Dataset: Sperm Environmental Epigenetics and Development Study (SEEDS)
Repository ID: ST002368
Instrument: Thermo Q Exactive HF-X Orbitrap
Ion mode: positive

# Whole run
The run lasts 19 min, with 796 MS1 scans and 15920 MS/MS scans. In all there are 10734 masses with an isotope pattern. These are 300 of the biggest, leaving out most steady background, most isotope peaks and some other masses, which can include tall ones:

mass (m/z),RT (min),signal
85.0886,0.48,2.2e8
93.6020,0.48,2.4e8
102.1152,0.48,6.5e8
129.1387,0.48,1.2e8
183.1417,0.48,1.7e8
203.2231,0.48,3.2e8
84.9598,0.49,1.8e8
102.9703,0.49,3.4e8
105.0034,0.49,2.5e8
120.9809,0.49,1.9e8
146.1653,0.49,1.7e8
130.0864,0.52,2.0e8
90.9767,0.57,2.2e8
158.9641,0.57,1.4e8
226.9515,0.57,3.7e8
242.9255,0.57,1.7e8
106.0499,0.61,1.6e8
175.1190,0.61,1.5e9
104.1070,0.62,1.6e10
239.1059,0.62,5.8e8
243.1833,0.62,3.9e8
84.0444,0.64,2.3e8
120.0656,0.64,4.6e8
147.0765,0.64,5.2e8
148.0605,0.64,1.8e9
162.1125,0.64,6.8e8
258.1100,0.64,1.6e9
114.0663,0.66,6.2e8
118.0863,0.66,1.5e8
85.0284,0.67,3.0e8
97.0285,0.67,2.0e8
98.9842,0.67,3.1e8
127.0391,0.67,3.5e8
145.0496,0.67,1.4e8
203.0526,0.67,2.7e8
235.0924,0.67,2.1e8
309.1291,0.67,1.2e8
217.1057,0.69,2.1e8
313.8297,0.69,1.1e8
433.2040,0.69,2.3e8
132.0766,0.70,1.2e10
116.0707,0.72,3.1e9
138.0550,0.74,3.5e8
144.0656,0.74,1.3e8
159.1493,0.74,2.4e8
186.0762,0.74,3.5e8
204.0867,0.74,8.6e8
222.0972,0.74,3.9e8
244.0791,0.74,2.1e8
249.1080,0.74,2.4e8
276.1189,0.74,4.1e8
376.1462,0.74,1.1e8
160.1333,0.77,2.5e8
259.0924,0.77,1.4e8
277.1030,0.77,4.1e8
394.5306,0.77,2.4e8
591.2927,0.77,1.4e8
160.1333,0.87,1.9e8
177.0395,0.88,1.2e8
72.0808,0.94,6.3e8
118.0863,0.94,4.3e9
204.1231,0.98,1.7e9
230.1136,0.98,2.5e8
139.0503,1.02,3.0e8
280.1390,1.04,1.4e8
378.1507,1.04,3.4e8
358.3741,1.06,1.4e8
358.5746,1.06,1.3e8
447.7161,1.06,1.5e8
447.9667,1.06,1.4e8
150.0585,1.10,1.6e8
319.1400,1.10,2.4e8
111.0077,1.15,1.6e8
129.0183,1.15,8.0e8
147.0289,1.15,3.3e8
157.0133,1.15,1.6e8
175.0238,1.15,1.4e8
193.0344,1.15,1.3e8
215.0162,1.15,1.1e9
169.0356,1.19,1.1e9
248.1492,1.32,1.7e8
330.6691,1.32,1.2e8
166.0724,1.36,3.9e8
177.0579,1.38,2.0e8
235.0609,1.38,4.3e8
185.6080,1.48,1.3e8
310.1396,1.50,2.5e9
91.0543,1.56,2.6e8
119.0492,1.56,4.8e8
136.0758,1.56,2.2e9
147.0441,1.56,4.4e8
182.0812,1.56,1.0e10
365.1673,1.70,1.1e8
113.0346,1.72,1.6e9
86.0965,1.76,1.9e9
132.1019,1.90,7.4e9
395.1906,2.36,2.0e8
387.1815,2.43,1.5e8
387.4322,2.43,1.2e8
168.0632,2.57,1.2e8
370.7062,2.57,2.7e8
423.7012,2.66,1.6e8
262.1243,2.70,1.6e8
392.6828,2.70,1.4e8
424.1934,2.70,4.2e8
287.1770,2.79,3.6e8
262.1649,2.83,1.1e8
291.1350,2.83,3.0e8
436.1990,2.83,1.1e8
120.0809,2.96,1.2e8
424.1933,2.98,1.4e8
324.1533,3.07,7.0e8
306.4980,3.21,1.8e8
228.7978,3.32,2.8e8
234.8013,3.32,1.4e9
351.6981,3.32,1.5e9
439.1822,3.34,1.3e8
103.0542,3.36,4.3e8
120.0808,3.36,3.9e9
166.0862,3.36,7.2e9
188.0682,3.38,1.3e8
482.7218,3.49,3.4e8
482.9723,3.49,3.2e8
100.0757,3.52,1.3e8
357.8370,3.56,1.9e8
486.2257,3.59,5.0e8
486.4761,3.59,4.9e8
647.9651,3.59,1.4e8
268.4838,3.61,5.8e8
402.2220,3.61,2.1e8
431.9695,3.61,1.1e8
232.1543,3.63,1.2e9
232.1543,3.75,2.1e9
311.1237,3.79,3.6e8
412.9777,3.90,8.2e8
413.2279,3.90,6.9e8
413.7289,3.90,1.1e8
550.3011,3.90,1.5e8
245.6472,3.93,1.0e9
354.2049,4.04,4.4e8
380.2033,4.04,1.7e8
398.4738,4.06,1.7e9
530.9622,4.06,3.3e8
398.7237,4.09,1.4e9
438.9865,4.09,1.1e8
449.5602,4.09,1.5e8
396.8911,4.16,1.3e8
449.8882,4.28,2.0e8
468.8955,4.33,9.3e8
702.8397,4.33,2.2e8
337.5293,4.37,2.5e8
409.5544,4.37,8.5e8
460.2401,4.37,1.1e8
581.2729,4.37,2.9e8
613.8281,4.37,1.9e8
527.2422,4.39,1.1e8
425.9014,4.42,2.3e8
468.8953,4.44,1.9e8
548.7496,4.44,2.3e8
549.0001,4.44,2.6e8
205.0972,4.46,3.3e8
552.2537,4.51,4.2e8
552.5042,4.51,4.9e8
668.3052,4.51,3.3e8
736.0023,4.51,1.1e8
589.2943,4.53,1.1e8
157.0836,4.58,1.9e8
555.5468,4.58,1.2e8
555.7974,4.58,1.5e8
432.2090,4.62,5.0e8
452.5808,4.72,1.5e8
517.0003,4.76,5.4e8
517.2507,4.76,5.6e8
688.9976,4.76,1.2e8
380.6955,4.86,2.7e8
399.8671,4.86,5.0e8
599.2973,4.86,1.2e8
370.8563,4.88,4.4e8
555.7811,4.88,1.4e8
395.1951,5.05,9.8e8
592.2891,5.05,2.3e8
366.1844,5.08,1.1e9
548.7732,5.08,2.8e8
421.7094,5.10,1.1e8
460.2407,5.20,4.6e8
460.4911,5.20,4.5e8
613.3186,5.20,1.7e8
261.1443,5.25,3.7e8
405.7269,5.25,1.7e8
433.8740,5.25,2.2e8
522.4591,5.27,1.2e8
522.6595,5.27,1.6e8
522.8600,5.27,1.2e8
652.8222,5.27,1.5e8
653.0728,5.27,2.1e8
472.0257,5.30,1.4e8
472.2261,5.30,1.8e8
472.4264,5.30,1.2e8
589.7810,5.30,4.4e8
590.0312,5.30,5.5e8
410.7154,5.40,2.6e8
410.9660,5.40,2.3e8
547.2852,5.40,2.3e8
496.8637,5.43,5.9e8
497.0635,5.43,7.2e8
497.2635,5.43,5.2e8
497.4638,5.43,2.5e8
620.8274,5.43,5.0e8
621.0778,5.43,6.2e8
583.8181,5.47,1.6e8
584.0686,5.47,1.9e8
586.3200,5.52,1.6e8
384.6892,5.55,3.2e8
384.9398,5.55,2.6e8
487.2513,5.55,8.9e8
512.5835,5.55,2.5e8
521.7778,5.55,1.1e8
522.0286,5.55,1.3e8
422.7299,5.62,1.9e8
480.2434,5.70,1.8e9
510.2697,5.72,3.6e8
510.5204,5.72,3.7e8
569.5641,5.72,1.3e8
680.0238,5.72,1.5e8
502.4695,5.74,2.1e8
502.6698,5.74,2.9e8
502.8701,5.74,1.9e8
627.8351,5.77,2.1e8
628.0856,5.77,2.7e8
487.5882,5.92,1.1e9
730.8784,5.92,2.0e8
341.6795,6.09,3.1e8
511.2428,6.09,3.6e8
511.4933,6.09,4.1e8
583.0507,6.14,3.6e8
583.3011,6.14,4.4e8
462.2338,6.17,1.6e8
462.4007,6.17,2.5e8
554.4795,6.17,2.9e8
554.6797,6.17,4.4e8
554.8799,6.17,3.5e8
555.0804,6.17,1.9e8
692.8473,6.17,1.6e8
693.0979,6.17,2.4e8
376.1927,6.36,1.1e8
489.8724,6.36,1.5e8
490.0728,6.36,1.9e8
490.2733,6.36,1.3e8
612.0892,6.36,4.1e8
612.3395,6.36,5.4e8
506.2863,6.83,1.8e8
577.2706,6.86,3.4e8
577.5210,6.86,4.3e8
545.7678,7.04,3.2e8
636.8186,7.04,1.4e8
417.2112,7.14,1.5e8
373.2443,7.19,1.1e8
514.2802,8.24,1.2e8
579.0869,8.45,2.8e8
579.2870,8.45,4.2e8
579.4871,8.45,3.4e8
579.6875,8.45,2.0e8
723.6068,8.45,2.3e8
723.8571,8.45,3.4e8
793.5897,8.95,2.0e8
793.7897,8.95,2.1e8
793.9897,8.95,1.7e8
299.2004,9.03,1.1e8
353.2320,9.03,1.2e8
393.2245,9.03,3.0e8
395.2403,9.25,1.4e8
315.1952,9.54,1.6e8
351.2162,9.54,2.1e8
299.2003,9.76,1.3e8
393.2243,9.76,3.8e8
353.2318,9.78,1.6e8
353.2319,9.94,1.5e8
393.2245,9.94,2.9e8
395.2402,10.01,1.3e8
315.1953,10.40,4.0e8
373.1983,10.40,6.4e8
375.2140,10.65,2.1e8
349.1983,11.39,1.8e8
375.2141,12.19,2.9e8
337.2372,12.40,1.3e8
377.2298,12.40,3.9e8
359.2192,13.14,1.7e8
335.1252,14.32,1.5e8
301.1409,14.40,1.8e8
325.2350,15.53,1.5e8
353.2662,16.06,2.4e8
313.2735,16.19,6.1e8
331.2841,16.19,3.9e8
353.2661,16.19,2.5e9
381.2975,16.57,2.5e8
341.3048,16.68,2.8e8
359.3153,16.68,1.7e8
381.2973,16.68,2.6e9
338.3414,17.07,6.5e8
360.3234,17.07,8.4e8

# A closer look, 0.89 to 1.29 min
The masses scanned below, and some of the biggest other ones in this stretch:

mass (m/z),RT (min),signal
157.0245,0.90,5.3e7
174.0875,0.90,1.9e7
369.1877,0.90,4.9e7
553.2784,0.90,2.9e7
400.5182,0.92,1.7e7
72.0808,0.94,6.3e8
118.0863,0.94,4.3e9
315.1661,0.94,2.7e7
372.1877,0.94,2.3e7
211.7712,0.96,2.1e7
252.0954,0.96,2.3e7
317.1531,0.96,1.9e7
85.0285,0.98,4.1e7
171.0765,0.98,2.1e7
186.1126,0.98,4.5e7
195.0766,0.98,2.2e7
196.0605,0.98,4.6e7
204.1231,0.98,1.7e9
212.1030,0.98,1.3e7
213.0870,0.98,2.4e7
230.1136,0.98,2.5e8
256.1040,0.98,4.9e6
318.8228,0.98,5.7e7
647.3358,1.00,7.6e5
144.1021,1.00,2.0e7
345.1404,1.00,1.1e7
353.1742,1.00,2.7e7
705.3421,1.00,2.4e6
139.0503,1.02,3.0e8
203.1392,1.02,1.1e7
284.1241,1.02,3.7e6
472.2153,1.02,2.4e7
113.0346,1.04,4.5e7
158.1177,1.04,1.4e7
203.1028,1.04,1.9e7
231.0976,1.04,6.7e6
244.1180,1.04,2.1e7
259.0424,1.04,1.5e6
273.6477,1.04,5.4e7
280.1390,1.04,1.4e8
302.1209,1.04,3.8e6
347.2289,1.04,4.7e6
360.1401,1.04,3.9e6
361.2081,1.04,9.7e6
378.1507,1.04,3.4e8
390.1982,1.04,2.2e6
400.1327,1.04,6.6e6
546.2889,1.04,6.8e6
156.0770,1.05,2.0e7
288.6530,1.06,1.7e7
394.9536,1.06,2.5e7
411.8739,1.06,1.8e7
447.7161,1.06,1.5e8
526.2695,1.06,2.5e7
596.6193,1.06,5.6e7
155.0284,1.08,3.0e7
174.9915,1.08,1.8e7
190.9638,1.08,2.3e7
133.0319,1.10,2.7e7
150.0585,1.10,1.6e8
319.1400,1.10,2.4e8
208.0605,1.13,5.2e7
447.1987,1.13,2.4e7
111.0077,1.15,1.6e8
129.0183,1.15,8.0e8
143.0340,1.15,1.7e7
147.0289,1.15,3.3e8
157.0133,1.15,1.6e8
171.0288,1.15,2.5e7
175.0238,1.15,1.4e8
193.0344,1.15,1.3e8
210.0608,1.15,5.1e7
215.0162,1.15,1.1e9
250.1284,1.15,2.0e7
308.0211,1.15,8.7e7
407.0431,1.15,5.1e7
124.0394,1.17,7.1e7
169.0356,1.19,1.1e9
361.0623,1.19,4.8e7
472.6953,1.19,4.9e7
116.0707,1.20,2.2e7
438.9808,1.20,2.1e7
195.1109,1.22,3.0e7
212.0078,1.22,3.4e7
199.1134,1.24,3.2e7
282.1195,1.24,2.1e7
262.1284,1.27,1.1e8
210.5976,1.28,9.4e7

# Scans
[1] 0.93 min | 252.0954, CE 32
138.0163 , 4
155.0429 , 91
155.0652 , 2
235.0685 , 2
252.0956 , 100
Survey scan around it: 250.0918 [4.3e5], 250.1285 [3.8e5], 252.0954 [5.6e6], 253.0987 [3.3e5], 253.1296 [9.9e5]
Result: Likely prolylasparagine, NC(=O)CC(NC(=O)C1CCCN1)C(=O)O or a close isomer (C9H15N3O4, [M+Na]+). (p = 0.75).
Annotated peaks:
  138.0163: C4H5NNaO3+
  155.0429: C4H8N2NaO3+ loss of C5H7NO
  252.0956: precursor

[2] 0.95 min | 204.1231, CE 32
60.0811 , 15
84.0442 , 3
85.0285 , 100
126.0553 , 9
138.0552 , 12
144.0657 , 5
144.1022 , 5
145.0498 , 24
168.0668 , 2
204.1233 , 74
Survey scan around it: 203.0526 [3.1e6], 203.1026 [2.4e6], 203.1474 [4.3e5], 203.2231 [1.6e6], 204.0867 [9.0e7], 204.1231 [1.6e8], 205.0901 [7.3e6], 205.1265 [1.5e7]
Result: The ion is C9H18NO4+. (p = 1.00).
Annotated peaks:
  60.0811: C3H10N+
  85.0285: C4H5O2+
  126.0553: C6H8NO2+
  138.0552: C7H8NO2+
  144.0657: C6H10NO3+ loss of C3H8O
  144.1022: C7H14NO2+ loss of C2H4O2
  145.0498: C6H9O4+ loss of C3H9N
  204.1233: precursor

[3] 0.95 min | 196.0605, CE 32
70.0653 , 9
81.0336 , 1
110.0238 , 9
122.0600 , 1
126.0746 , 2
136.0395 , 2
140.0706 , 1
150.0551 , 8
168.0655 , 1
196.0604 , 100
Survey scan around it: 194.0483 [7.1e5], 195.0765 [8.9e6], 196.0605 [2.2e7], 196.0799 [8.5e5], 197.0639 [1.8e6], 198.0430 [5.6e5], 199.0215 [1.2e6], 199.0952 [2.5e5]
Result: The ion is C9H10NO4+. May be an in-source fragment. (p = 1.00).
Annotated peaks:
  81.0336: C5H5O+
  110.0238: C5H4NO2+ loss of C4H6O2
  122.0600: C7H8NO+ loss of C2H2O3
  136.0395: C7H6NO2+ loss of C2H4O2
  140.0706: C7H10NO2+ loss of C2O2
  150.0551: C8H8NO2+ loss of CH2O2
  168.0655: C8H10NO3+ loss of CO
  196.0604: precursor

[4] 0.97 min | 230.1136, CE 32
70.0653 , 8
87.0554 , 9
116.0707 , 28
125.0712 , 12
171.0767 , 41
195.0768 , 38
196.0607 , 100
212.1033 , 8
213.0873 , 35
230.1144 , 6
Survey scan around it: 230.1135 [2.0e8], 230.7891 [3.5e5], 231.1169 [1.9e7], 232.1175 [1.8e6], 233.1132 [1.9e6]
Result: Appears at about the same time as scan 1, and the two masses fit one molecule, C9H15N3O4, as [M+Na]+ there and [M+H]+ here. So this ion is probably C9H16N3O4+.
Annotated peaks:
  70.0653: C4H8N+
  87.0554: C3H7N2O+
  116.0707: C5H10NO2+
  125.0712: C6H9N2O+
  171.0767: C7H11N2O3+ loss of C2H5NO
  195.0768: C9H11N2O3+ loss of H2O + NH3
  212.1033: C9H14N3O3+ loss of H2O
  213.0873: C9H13N2O4+ loss of NH3
  230.1144: precursor

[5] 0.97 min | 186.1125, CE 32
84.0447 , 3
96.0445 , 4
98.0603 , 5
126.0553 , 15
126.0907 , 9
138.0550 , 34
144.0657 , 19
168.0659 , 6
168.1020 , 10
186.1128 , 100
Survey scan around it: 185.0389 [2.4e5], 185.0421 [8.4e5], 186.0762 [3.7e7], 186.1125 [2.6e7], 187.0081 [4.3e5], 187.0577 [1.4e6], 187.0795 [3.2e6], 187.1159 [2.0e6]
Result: The ion is C9H16NO3+. (p = 0.99).
Annotated peaks:
  84.0447: C4H6NO+
  96.0445: C5H6NO+ loss of C4H10O2
  98.0603: C5H8NO+ loss of C4H8O2
  126.0553: C6H8NO2+ loss of C3H8O
  126.0907: C7H12NO+ loss of C2H4O2
  138.0550: C7H8NO2+
  144.0657: C6H10NO3+ loss of C3H6
  168.1020: C9H14NO2+ loss of H2O
  186.1128: precursor

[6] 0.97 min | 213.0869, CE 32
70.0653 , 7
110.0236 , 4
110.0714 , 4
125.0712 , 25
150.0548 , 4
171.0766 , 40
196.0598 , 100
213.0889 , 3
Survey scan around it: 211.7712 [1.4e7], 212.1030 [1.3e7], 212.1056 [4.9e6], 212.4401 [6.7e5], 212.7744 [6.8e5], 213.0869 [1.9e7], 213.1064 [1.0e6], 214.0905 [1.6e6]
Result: The ion is C9H13N2O4+. (p = 0.99).
Annotated peaks:
  70.0653: C4H8N+
  125.0712: C6H9N2O+ loss of C3H4O3
  171.0766: C7H11N2O3+ loss of C2H2O
  196.0598: C9H10NO4+ loss of NH3
  213.0889: precursor

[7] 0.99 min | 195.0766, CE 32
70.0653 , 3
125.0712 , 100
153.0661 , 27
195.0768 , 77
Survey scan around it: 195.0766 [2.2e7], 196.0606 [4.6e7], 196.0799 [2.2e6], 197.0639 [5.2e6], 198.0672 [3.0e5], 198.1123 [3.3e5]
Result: The ion is C9H11N2O3+. May be an in-source fragment. (p = 1.00).
Annotated peaks:
  125.0712: C6H9N2O+ loss of C3H2O2
  153.0661: C7H9N2O2+ loss of C2H2O
  195.0768: precursor

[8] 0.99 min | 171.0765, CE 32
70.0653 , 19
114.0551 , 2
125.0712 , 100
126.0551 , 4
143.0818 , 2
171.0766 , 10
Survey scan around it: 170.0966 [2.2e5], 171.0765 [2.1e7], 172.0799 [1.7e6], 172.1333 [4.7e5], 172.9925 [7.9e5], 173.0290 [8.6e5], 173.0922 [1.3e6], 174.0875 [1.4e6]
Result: Comes out with scan 6, which has this ion among its fragments, so it may be a piece broken off in the ion source. Without that clue: The ion is C7H11N2O3+. (p = 1.00). Class: Carboxylic acids and derivatives.
Annotated peaks:
  70.0653: C4H8N+
  125.0712: C6H9N2O+ loss of CH2O2
  171.0766: precursor

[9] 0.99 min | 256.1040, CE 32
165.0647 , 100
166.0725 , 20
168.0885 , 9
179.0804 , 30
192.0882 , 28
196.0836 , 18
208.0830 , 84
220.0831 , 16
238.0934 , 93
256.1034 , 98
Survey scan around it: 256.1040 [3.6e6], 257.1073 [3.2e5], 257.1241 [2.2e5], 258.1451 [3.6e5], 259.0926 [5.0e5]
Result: Likely formula C9H13N5O4 ([M+H]+, ion C9H14N5O4+). (p = 1.00). Class: Pteridines and derivatives.
Candidates for C9H13N5O4 [M+H]+, with the chance of each:
  0.20 7,8-Dihydroneopterin, N=c1nc(O)c2c([nH]1)NCC(C(O)C(O)CO)=N2
  0.06 Nc1nc2c(c(=O)[nH]1)NCC(C(O)C(O)CO)=N2
  0.74 not listed
Annotated peaks:
  165.0647: C6H7N5O+•
  166.0725: C6H8N5O+ loss of C3H6O3
  168.0885: C6H10N5O+ loss of C3H4O3
  179.0804: C7H9N5O+•
  192.0882: C8H10N5O+ loss of CH2O2 + H2O
  196.0836: C7H10N5O2+ loss of C2H4O2
  208.0830: C8H10N5O2+ loss of CH4O2
  220.0831: C9H10N5O2+ loss of 2 H2O
  238.0934: C9H12N5O3+ loss of H2O
  256.1034: precursor

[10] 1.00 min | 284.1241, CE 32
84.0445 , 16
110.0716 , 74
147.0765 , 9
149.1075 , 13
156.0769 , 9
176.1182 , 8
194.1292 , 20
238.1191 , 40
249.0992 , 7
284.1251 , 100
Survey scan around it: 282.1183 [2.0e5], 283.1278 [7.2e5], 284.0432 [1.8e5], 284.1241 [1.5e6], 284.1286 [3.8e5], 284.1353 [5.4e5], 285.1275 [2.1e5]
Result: Likely formula C12H17N3O5 ([M+H]+, ion C12H18N3O5+). (p = 0.97).
Annotated peaks:
  84.0445: C4H6NO+
  110.0716: C5H8N3+
  147.0765: C5H11N2O3+
  149.1075: C9H13N2+
  156.0769: C6H10N3O2+
  176.1182: C10H14N3+
  194.1292: C10H16N3O+ loss of C2H2O4
  238.1191: C11H16N3O3+ loss of CH2O2
  284.1251: precursor

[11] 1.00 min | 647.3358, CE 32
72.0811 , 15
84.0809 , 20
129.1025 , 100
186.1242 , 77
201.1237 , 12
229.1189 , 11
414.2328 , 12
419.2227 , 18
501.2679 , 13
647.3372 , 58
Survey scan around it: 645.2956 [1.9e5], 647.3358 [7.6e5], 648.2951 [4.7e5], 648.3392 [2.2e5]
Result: Likely formula C26H46N8O11 ([M+H]+, ion C26H47N8O11+). (p = 0.99).
Annotated peaks:
  72.0811: C4H10N+
  84.0809: C5H10N+
  129.1025: C6H13N2O+
  186.1242: C8H16N3O2+
  201.1237: C9H17N2O3+
  414.2328: C17H36NO10+
  501.2679: C21H37N6O8+
  647.3372: precursor

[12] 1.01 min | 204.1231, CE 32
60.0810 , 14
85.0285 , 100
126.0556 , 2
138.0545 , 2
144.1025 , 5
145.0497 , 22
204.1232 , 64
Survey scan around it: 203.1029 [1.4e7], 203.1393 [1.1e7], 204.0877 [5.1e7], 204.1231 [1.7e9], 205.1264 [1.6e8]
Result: The ion is C9H18NO4+. (p = 1.00).
Annotated peaks:
  60.0810: C3H10N+
  85.0285: C4H5O2+
  144.1025: C7H14NO2+ loss of C2H4O2
  145.0497: C6H9O4+ loss of C3H9N
  204.1232: precursor

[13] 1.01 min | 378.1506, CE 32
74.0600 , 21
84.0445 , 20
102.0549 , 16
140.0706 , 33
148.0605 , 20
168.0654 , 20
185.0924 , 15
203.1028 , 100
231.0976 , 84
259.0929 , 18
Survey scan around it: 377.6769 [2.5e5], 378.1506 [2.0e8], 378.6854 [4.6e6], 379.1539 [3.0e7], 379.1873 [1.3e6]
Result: Tentatively Thr-Glu-Glu, CC(O)C(N)C(=O)NC(CCC(=O)O)C(=O)NC(CCC(=O)O)C(=O)O or a related isomer (C14H23N3O9, [M+H]+). (p = 0.52).
Candidates for C14H23N3O9 [M+H]+, with the chance of each:
  0.35 Thr-Glu-Glu, CC(O)C(N)C(=O)NC(CCC(=O)O)C(=O)NC(CCC(=O)O)C(=O)O
  0.65 not listed
Annotated peaks:
  74.0600: C3H8NO+
  84.0445: C4H6NO+
  102.0549: C4H8NO2+
  140.0706: C7H10NO2+
  148.0605: C5H10NO4+
  168.0654: C8H10NO3+
  185.0924: C8H13N2O3+
  203.1028: C8H15N2O4+
  231.0976: C9H15N2O5+
  259.0929: C10H15N2O6+

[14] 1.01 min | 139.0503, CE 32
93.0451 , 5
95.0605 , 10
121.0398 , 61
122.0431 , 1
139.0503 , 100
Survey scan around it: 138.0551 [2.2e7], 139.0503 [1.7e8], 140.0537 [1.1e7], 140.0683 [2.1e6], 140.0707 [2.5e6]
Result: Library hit: Urocanic acid; C6H6N2O2; [M+H]+; O=C(O)C=Cc1cnc[nH]1.
Annotated peaks:
  93.0451: C5H5N2+ loss of CH2O2
  95.0605: C5H7N2+ loss of CO2
  121.0398: C6H5N2O+ loss of H2O
  139.0503: precursor

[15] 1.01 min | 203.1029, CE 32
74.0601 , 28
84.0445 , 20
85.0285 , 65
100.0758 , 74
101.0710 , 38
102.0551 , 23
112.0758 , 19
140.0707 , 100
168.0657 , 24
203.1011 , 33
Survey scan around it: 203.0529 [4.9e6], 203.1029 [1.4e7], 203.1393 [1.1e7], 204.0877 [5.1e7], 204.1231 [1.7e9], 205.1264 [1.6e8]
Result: Elutes with scan 13, which has this ion among its fragments, so it may be a piece formed before the scan. Without that clue: Fragments with one fitting formula: 140.0707 C7H10NO2+, 112.0758 C6H10NO+, 102.0551 C4H8NO2+, 101.0710 C4H9N2O+, 100.0758 C5H10NO+, 85.0285 C4H5O2+, 84.0445 C4H6NO+, 74.0601 C3H8NO+. Possible markers: 84.0445 (glutamate or glutamine fragment). The spectrum may be mixed.

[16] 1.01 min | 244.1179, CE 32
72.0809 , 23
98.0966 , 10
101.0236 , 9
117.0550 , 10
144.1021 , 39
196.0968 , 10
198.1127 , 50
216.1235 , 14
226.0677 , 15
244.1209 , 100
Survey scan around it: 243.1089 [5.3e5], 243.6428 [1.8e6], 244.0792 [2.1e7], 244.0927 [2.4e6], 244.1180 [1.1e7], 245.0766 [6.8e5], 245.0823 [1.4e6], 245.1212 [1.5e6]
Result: Mass differences fit CH2O2 to 198.1127. Formula candidates: C11H18NO5+, score 0.97. If right, neutral C11H17NO5, [M+H]+. Assuming C11H18NO5+: fragments: 216.1235 C10H18NO4+, 198.1127 C10H16NO3+, 196.0968 C10H14NO3+, 144.1021 C7H14NO2+, 117.0550 C5H9O3+, 101.0236 C4H5O3+, 98.0966 C6H12N+, 72.0809 C4H10N+. The spectrum may be mixed.

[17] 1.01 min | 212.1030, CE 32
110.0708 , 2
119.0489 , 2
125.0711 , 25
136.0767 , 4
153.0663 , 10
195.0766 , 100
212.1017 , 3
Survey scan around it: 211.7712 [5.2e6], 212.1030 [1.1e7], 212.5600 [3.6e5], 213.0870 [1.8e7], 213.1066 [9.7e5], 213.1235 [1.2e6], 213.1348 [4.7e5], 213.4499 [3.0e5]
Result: Likely formula C9H13N3O3 ([M+H]+, ion C9H14N3O3+). (p = 0.93). Class: Carboxylic acids and derivatives.
Candidates for C9H13N3O3 [M+H]+, with the chance of each:
  0.21 NC(=O)CC1NC(=O)C2CCCN2C1=O (in silico)
  0.79 not listed
Annotated peaks:
  125.0711: C6H9N2O+ loss of C3H5NO2
  136.0767: C8H10NO+ loss of CH4N2O2
  153.0663: C7H9N2O2+ loss of C2H5NO
  195.0766: C9H11N2O3+ loss of NH3
  212.1017: precursor

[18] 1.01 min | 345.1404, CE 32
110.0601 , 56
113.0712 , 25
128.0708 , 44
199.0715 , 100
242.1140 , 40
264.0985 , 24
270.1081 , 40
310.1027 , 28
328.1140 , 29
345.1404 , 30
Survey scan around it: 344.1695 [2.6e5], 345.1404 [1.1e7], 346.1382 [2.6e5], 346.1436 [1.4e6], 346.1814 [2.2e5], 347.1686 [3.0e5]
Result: The ion is C13H21N4O7+. (p = 0.93).
Annotated peaks:
  110.0601: C6H8NO+
  113.0712: C5H9N2O+
  128.0708: C6H10NO2+
  199.0715: C8H11N2O4+
  242.1140: C10H16N3O4+
  264.0985: C12H14N3O4+
  270.1081: C11H16N3O5+ loss of C2H5NO2
  310.1027: C13H16N3O6+ loss of H2O + NH3
  328.1140: C13H18N3O7+ loss of NH3
  345.1404: precursor

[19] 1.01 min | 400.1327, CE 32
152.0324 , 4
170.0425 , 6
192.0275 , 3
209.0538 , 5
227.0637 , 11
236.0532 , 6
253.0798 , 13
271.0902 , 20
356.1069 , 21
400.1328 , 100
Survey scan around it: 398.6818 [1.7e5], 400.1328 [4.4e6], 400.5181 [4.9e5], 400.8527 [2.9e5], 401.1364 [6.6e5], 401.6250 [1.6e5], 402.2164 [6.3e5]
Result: Comes out with scan 13, and together they fit one molecule, C14H23N3O9, as [M+H]+ there and [M+Na]+ here. So this ion is probably C14H23N3NaO9+.
Candidates for C14H23N3O9 [M+Na]+, with the chance of each:
  0.44 Thr-Glu-Glu, CC(O)C(N)C(=O)NC(CCC(=O)O)C(=O)NC(CCC(=O)O)C(=O)O
  0.56 not listed
Annotated peaks:
  152.0324: C5H7NNaO3+
  170.0425: C5H9NNaO4+
  192.0275: C7H7NNaO4+
  209.0538: C7H10N2NaO4+
  227.0637: C7H12N2NaO5+
  236.0532: C9H11NNaO5+
  253.0798: C9H14N2NaO5+
  271.0902: C9H16N2NaO6+
  356.1069: C12H19N3NaO8+ loss of C2H4O
  400.1328: precursor

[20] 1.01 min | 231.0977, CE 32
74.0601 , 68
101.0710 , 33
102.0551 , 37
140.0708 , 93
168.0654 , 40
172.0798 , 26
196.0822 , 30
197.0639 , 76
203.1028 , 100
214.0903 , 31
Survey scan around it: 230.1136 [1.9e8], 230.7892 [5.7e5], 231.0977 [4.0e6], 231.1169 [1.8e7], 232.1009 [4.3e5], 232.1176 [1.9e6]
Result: Comes out with scan 13, whose fragments include this mass, so it may be a piece formed before the scan. Without that clue: The ion is C9H15N2O5+. (p = 1.00).
Annotated peaks:
  74.0601: C3H8NO+
  101.0710: C4H9N2O+
  102.0551: C4H8NO2+
  140.0708: C7H10NO2+ loss of C2H5NO3
  168.0654: C8H10NO3+ loss of CH5NO2
  203.1028: C8H15N2O4+ loss of CO

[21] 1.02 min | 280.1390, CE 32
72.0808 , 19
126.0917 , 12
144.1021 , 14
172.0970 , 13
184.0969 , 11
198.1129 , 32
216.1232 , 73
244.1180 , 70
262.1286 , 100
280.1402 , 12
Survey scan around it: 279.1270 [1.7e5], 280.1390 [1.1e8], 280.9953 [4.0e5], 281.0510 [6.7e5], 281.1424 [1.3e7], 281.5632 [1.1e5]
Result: Tentatively CC(C)C(NC(C=O)C(O)C(O)C(O)CO)C(=O)O or a related isomer (C11H21NO7, [M+H]+). (p = 0.68).
Candidates for C11H21NO7 [M+H]+, with the chance of each:
  0.43 CC(C)C(NC(C=O)C(O)C(O)C(O)CO)C(=O)O
  0.07 N-(1-deoxy-fructopyranos-1-yl)-valine betaine, CC(C)C(NCC1(O)OCC(O)C(O)C1O)C(=O)O
  0.05 CC(C)C(N)C(=O)OCC1(O)OC(CO)C(O)C1O
  0.45 not listed
Annotated peaks:
  72.0808: C4H10N+
  126.0917: C7H12NO+
  144.1021: C7H14NO2+
  172.0970: C8H14NO3+
  184.0969: C9H14NO3+
  198.1129: C10H16NO3+
  216.1232: C10H18NO4+ loss of CH2O2 + H2O
  244.1180: C11H18NO5+ loss of 2 H2O
  262.1286: C11H20NO6+ loss of H2O
  280.1402: precursor

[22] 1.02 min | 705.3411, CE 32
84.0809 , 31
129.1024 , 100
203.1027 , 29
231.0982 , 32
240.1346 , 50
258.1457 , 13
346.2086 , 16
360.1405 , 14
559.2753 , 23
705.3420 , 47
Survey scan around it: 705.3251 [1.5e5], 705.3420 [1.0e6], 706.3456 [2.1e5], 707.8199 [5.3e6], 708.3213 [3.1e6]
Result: Likely formula C28H48N8O13 ([M+H]+, ion C28H49N8O13+). (p = 0.99).
Annotated peaks:
  84.0809: C5H10N+
  129.1024: C6H13N2O+
  203.1027: C8H15N2O4+
  240.1346: C11H18N3O3+
  346.2086: C14H28N5O5+
  705.3420: precursor

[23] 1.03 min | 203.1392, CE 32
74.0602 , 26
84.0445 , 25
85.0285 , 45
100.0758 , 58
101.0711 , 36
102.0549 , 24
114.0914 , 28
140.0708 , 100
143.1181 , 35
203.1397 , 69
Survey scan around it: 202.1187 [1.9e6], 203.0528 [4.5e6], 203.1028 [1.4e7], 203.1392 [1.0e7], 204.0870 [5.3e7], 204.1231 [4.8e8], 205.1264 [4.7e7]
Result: The ion is C9H19N2O3+. (p = 0.98).
Annotated peaks:
  74.0602: C3H8NO+
  84.0445: C4H6NO+
  85.0285: C4H5O2+
  100.0758: C5H10NO+
  101.0711: C4H9N2O+
  102.0549: C4H8NO2+
  114.0914: C6H12NO+ loss of C3H7NO2
  140.0708: C7H10NO2+
  143.1181: C7H15N2O+ loss of C2H4O2
  203.1397: precursor

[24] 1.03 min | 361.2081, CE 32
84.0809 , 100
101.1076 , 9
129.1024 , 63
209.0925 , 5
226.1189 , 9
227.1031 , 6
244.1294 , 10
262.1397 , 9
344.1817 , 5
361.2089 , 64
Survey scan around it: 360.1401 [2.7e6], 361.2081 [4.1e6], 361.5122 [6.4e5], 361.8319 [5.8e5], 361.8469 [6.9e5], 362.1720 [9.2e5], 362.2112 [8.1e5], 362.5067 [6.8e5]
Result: Likely formula C15H28N4O6 ([M+H]+, ion C15H29N4O6+). (p = 0.95).
Candidates for C15H28N4O6 [M+H]+, with the chance of each:
  0.49 Lys-Val-Asp, CC(C)C(NC(=O)C(N)CCCCN)C(=O)NC(CC(=O)O)C(=O)O
  0.51 not listed
Annotated peaks:
  84.0809: C5H10N+
  101.1076: C5H13N2+
  129.1024: C6H13N2O+
  226.1189: C10H16N3O3+
  227.1031: C10H15N2O4+
  244.1294: C10H18N3O4+
  262.1397: C10H20N3O5+ loss of C5H9NO
  344.1817: C15H26N3O6+ loss of NH3
  361.2089: precursor

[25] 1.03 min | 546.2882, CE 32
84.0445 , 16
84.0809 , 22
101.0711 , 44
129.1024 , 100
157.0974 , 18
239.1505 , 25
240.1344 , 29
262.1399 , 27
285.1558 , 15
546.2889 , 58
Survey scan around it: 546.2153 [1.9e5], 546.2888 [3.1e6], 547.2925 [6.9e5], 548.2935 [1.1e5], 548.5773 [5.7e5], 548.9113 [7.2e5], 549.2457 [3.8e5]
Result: Likely formula C22H39N7O9 ([M+H]+, ion C22H40N7O9+). (p = 0.99).
Candidates for C22H39N7O9 [M+H]+, with the chance of each:
  0.12 CC(C)C(NC(=O)CN)C(=O)NC(CCC(N)=O)C(=O)NC(CCCCN)C(=O)NC(CC(=O)O)C(=O)O (in silico)
  0.88 not listed
Annotated peaks:
  84.0445: C4H6NO+
  84.0809: C5H10N+
  101.0711: C4H9N2O+
  129.1024: C6H13N2O+
  157.0974: C7H13N2O2+
  239.1505: C11H19N4O2+
  240.1344: C11H18N3O3+
  262.1399: C10H20N3O5+
  285.1558: C12H21N4O4+
  546.2889: precursor

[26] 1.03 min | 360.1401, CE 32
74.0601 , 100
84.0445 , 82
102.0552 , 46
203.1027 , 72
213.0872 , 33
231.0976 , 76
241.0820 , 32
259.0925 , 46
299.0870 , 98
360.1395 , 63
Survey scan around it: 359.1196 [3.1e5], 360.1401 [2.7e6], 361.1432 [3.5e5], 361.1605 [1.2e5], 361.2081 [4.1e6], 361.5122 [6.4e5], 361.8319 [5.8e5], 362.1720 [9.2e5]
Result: Elutes with scan 13, and together they fit one molecule, C14H23N3O9, as [M+H]+ there and [M+H-H2O]+ here. That would make the ion C14H22N3O8+.
Annotated peaks:
  74.0601: C3H8NO+
  84.0445: C4H6NO+
  102.0552: C4H8NO2+
  203.1027: C8H15N2O4+
  213.0872: C9H13N2O4+
  231.0976: C9H15N2O5+
  241.0820: C10H13N2O5+
  259.0925: C10H15N2O6+
  299.0870: C12H15N2O7+ loss of C2H7NO
  360.1395: precursor

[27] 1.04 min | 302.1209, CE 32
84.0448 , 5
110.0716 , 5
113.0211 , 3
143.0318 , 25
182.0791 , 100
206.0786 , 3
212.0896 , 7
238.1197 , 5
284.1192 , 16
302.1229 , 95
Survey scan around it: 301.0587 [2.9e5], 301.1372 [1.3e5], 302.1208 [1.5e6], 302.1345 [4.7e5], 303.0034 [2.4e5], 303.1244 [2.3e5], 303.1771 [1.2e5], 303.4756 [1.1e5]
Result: Appears at about the same time as scan 21, and together they fit one molecule, C11H21NO7, as [M+H]+ there and [M+Na]+ here. C11H21NO7, [M+Na]+: CC(C)C(NC(C=O)C(O)C(O)C(O)CO)C(=O)O or an isomer (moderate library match).
Annotated peaks:
  113.0211: C3H6NaO3+
  143.0318: C4H8NaO4+
  182.0791: C7H13NNaO3+
  212.0896: C8H15NNaO4+ loss of C3H6O3
  302.1229: precursor

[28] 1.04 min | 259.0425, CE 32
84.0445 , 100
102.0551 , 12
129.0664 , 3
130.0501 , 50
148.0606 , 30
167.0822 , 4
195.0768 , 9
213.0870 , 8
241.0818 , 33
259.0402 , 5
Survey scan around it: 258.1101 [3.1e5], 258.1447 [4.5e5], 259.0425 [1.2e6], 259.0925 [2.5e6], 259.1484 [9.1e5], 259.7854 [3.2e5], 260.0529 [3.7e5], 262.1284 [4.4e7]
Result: Best ion formula, uncertain: C8H12NaO8+. This spectrum alone may not be enough to confirm it. Some main peaks are unassigned, so the spectrum may be mixed. The spectrum may be mixed.

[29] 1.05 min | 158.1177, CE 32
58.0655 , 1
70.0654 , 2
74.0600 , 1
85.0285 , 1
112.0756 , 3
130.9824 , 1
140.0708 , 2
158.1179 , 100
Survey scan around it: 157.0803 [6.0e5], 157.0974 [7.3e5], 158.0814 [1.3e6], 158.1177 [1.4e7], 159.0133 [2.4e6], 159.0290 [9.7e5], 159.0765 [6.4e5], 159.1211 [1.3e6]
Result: Likely formula C8H15NO2 ([M+H]+, ion C8H16NO2+). (p = 0.81).
Annotated peaks:
  58.0655: C3H8N+
  70.0654: C4H8N+ loss of C4H8O2
  74.0600: C3H8NO+ loss of C5H8O
  85.0285: C4H5O2+ loss of C4H11N
  112.0756: C6H10NO+ loss of C2H6O
  158.1179: precursor

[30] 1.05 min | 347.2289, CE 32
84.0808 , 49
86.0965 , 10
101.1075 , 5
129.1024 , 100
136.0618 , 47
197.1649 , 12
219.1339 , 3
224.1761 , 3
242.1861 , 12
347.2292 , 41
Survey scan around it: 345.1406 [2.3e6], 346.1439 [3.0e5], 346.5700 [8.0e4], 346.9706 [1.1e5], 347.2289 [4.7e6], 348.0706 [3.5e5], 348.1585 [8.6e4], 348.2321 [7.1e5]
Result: Tentatively Lys-Leu-Ser, CC(C)CC(NC(=O)C(N)CCCCN)C(=O)NC(CO)C(=O)O or a related isomer (C15H30N4O5, [M+H]+). (p = 0.51).
Candidates for C15H30N4O5 [M+H]+, with the chance of each:
  0.20 Lys-Leu-Ser, CC(C)CC(NC(=O)C(N)CCCCN)C(=O)NC(CO)C(=O)O
  0.05 Lys-Ile-Ser, CCC(C)C(NC(=O)C(N)CCCCN)C(=O)NC(CO)C(=O)O
  0.75 not listed
Annotated peaks:
  84.0808: C5H10N+
  86.0965: C5H12N+
  101.1075: C5H13N2+
  129.1024: C6H13N2O+
  197.1649: C11H21N2O+
  242.1861: C12H24N3O2+
  347.2292: precursor

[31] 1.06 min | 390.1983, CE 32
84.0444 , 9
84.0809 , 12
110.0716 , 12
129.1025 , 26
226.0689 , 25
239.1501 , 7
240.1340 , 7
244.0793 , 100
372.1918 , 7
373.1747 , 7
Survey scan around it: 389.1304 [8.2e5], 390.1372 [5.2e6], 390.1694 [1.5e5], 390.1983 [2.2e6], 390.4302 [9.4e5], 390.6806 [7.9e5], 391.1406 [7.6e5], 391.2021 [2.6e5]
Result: Best ion formula, uncertain: C15H28N5O7+. The spectrum may be mixed.

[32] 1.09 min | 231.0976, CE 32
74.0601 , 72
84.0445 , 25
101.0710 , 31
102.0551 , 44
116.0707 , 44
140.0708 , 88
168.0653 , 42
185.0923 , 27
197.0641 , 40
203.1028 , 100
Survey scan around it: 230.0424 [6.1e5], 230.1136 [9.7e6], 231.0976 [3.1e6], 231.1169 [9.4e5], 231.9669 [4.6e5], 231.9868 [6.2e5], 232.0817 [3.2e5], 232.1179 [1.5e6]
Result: Appears at about the same time as scan 13, whose fragments include this mass, so it may be a piece formed before the scan. From this scan alone: The ion is C9H15N2O5+. (p = 1.00).
Annotated peaks:
  74.0601: C3H8NO+
  84.0445: C4H6NO+
  101.0710: C4H9N2O+
  102.0551: C4H8NO2+
  116.0707: C5H10NO2+
  140.0708: C7H10NO2+ loss of C2H5NO3
  168.0653: C8H10NO3+ loss of CH5NO2
  185.0923: C8H13N2O3+ loss of CH2O2
  203.1028: C8H15N2O4+ loss of CO

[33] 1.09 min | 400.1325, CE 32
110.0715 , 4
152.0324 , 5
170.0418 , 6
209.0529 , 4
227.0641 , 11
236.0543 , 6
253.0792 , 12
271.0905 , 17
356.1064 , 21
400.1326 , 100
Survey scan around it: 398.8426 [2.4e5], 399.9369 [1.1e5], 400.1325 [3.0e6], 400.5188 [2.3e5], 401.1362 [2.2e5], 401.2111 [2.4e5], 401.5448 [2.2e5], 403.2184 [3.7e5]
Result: Elutes with scan 13, and together they fit one molecule, C14H23N3O9, as [M+H]+ there and [M+Na]+ here. That would make the ion C14H23N3NaO9+.
Candidates for C14H23N3O9 [M+Na]+, with the chance of each:
  0.44 Thr-Glu-Glu, CC(O)C(N)C(=O)NC(CCC(=O)O)C(=O)NC(CCC(=O)O)C(=O)O
  0.56 not listed
Annotated peaks:
  110.0715: C5H8N3+
  152.0324: C5H7NNaO3+
  209.0529: C7H10N2NaO4+
  227.0641: C7H12N2NaO5+
  253.0792: C9H14N2NaO5+
  271.0905: C9H16N2NaO6+
  356.1064: C12H19N3NaO8+ loss of C2H4O
  400.1326: precursor

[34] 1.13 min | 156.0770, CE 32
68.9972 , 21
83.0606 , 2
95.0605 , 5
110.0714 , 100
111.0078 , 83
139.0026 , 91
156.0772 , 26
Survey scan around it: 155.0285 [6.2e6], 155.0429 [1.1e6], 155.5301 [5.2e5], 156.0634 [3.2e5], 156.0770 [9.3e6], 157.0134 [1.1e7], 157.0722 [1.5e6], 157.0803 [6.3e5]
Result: The ion is C6H10N3O2+. May be an in-source fragment.

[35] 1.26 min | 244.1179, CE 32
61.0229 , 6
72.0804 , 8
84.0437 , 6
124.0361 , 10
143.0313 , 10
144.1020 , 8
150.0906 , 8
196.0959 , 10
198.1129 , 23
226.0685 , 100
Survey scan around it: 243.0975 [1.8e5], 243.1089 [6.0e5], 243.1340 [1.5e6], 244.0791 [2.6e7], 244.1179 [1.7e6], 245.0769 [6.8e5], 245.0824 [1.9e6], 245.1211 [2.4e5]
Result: This mass peaks at the same time as that of scan 21, and the two masses fit one molecule, C11H21NO7, as [M+H]+ there and [M+H-2H2O]+ here. That would make the ion C11H18NO5+.

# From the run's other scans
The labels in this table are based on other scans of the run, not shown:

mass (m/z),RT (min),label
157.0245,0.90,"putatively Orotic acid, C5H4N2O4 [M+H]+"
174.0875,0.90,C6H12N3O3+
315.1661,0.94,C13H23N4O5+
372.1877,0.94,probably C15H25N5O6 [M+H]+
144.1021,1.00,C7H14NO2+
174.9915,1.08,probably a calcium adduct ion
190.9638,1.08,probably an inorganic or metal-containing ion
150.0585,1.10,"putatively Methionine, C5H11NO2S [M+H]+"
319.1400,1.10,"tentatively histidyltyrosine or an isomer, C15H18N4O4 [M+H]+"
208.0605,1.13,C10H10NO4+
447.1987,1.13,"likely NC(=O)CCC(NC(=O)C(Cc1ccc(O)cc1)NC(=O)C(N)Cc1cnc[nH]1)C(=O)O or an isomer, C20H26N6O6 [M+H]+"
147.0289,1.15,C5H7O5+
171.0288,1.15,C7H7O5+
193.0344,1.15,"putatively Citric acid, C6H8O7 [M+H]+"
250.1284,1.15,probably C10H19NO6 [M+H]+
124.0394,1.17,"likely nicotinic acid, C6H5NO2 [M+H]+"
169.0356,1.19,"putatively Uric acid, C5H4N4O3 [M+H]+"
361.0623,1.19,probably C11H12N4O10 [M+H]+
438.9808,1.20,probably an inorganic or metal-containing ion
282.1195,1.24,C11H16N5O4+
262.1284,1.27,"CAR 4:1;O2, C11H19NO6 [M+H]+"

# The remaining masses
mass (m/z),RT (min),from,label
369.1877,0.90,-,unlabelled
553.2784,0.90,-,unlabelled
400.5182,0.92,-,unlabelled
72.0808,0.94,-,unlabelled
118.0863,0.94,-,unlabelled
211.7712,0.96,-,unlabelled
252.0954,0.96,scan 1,"likely prolylasparagine or an isomer, C9H15N3O4 [M+Na]+"
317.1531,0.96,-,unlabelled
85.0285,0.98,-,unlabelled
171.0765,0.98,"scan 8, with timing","C7H11N2O3+, probably an in-source fragment of the molecule that gives 213.0870 (C9H12N2O4)"
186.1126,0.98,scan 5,C9H16NO3+
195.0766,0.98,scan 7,C9H11N2O3+
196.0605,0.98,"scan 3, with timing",probably [M+H-NH3]+ of the molecule that gives 213.0870 (C9H12N2O4)
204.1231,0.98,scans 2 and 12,C9H18NO4+
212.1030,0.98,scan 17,probably C9H13N3O3 [M+H]+
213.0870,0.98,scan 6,"C9H13N2O4+, which with 196.0605 and 171.0765 fits [M+H]+ of C9H12N2O4"
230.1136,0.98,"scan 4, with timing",probably [M+H]+ of the molecule that gives 252.0954 (likely prolylasparagine or an isomer)
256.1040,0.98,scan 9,probably C9H13N5O4 [M+H]+
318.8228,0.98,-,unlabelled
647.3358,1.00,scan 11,probably C26H46N8O11 [M+H]+
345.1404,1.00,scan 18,C13H21N4O7+
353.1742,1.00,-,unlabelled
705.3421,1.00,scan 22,probably C28H48N8O13 [M+H]+
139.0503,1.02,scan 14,"putatively Urocanic acid, C6H6N2O2 [M+H]+"
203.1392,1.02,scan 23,C9H19N2O3+
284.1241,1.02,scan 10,probably C12H17N3O5 [M+H]+
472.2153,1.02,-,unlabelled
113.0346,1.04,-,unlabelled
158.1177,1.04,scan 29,probably C8H15NO2 [M+H]+
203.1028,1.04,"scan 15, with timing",probably an in-source fragment of the molecule that gives 378.1507 (tentatively Thr-Glu-Glu or an isomer)
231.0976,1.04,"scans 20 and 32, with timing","C9H15N2O5+, probably an in-source fragment of the molecule that gives 378.1507 (tentatively Thr-Glu-Glu or an isomer)"
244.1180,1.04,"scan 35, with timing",probably [M+H-2H2O]+ of the molecule that gives 280.1390 (tentatively CC(C)C(NC(C=O)C(O)C(O)C(O)CO)C(=O)O or an isomer)
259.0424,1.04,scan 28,tentatively C8H12NaO8+ (the spectrum may be mixed)
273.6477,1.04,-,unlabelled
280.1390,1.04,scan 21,"tentatively CC(C)C(NC(C=O)C(O)C(O)C(O)CO)C(=O)O or an isomer, C11H21NO7 [M+H]+"
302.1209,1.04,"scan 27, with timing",probably [M+Na]+ of the molecule that gives 280.1390 (tentatively CC(C)C(NC(C=O)C(O)C(O)C(O)CO)C(=O)O or an isomer)
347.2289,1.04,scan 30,"tentatively Lys-Leu-Ser or an isomer, C15H30N4O5 [M+H]+"
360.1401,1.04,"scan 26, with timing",probably [M+H-H2O]+ of the molecule that gives 378.1507 (tentatively Thr-Glu-Glu or an isomer)
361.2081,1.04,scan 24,probably C15H28N4O6 [M+H]+
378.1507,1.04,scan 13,"tentatively Thr-Glu-Glu or an isomer, C14H23N3O9 [M+H]+"
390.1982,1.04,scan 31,tentatively C15H28N5O7+ (the spectrum may be mixed)
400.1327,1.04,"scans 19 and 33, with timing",probably [M+Na]+ of the molecule that gives 378.1507 (tentatively Thr-Glu-Glu or an isomer)
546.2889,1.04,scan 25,probably C22H39N7O9 [M+H]+
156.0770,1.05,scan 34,probably C6H10N3O2+
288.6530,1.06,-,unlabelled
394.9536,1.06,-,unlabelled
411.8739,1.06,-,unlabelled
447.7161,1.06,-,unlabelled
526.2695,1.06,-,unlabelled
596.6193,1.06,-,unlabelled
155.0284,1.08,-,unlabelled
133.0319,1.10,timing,probably [M+H-NH3]+ of the molecule that gives 150.0585 (putatively Methionine)
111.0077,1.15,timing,probably [M+H-2H2O]+ of the molecule that gives 147.0289 (C5H6O5)
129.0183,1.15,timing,probably [M+H-H2O]+ of the molecule that gives 147.0289 (C5H6O5)
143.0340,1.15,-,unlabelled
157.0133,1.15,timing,probably [M+H-2H2O]+ of the molecule that gives 193.0344 (putatively Citric acid)
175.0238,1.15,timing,probably [M+H-H2O]+ of the molecule that gives 193.0344 (putatively Citric acid)
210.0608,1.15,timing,probably [M+NH4]+ of the molecule that gives 193.0344 (putatively Citric acid)
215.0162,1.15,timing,probably [M+Na]+ of the molecule that gives 193.0344 (putatively Citric acid)
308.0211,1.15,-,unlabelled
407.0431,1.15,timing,probably [2M+Na]+ of the molecule that gives 193.0344 (putatively Citric acid)
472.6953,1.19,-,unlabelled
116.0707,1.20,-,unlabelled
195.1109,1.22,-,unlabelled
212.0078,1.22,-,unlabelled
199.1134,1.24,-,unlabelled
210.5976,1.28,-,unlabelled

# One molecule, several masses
- At 0.96 min, 2 masses probably come from one molecule, likely prolylasparagine or an isomer (C9H15N3O4): 252.0954 [M+Na]+ and 230.1136 [M+H]+.
- At 0.98 min, 3 masses probably come from one molecule, C9H12N2O4: 213.0870 [M+H]+, 196.0605 [M+H-NH3]+ and 171.0765 fragment.
- At 1.04 min, 5 masses probably come from one molecule, tentatively Thr-Glu-Glu or an isomer (C14H23N3O9): 378.1507 [M+H]+, 400.1327 [M+Na]+, 360.1401 [M+H-H2O]+, 203.1028 fragment and 231.0976 fragment.
- At 1.04 min, 3 masses probably come from one molecule, tentatively CC(C)C(NC(C=O)C(O)C(O)C(O)CO)C(=O)O or an isomer (C11H21NO7): 280.1390 [M+H]+, 302.1209 [M+Na]+ and 244.1180 [M+H-2H2O]+.
- At 1.10 min, 2 masses probably come from one molecule, putatively Methionine (C5H11NO2S): 150.0585 [M+H]+ and 133.0319 [M+H-NH3]+.
- At 1.15 min, 6 masses probably come from one molecule, putatively Citric acid (C6H8O7): 193.0344 [M+H]+, 215.0162 [M+Na]+, 210.0608 [M+NH4]+, 175.0238 [M+H-H2O]+, 157.0133 [M+H-2H2O]+ and 407.0431 [2M+Na]+.
- At 1.15 min, 3 masses probably come from one molecule, C5H6O5: 147.0289 [M+H]+, 129.0183 [M+H-H2O]+ and 111.0077 [M+H-2H2O]+.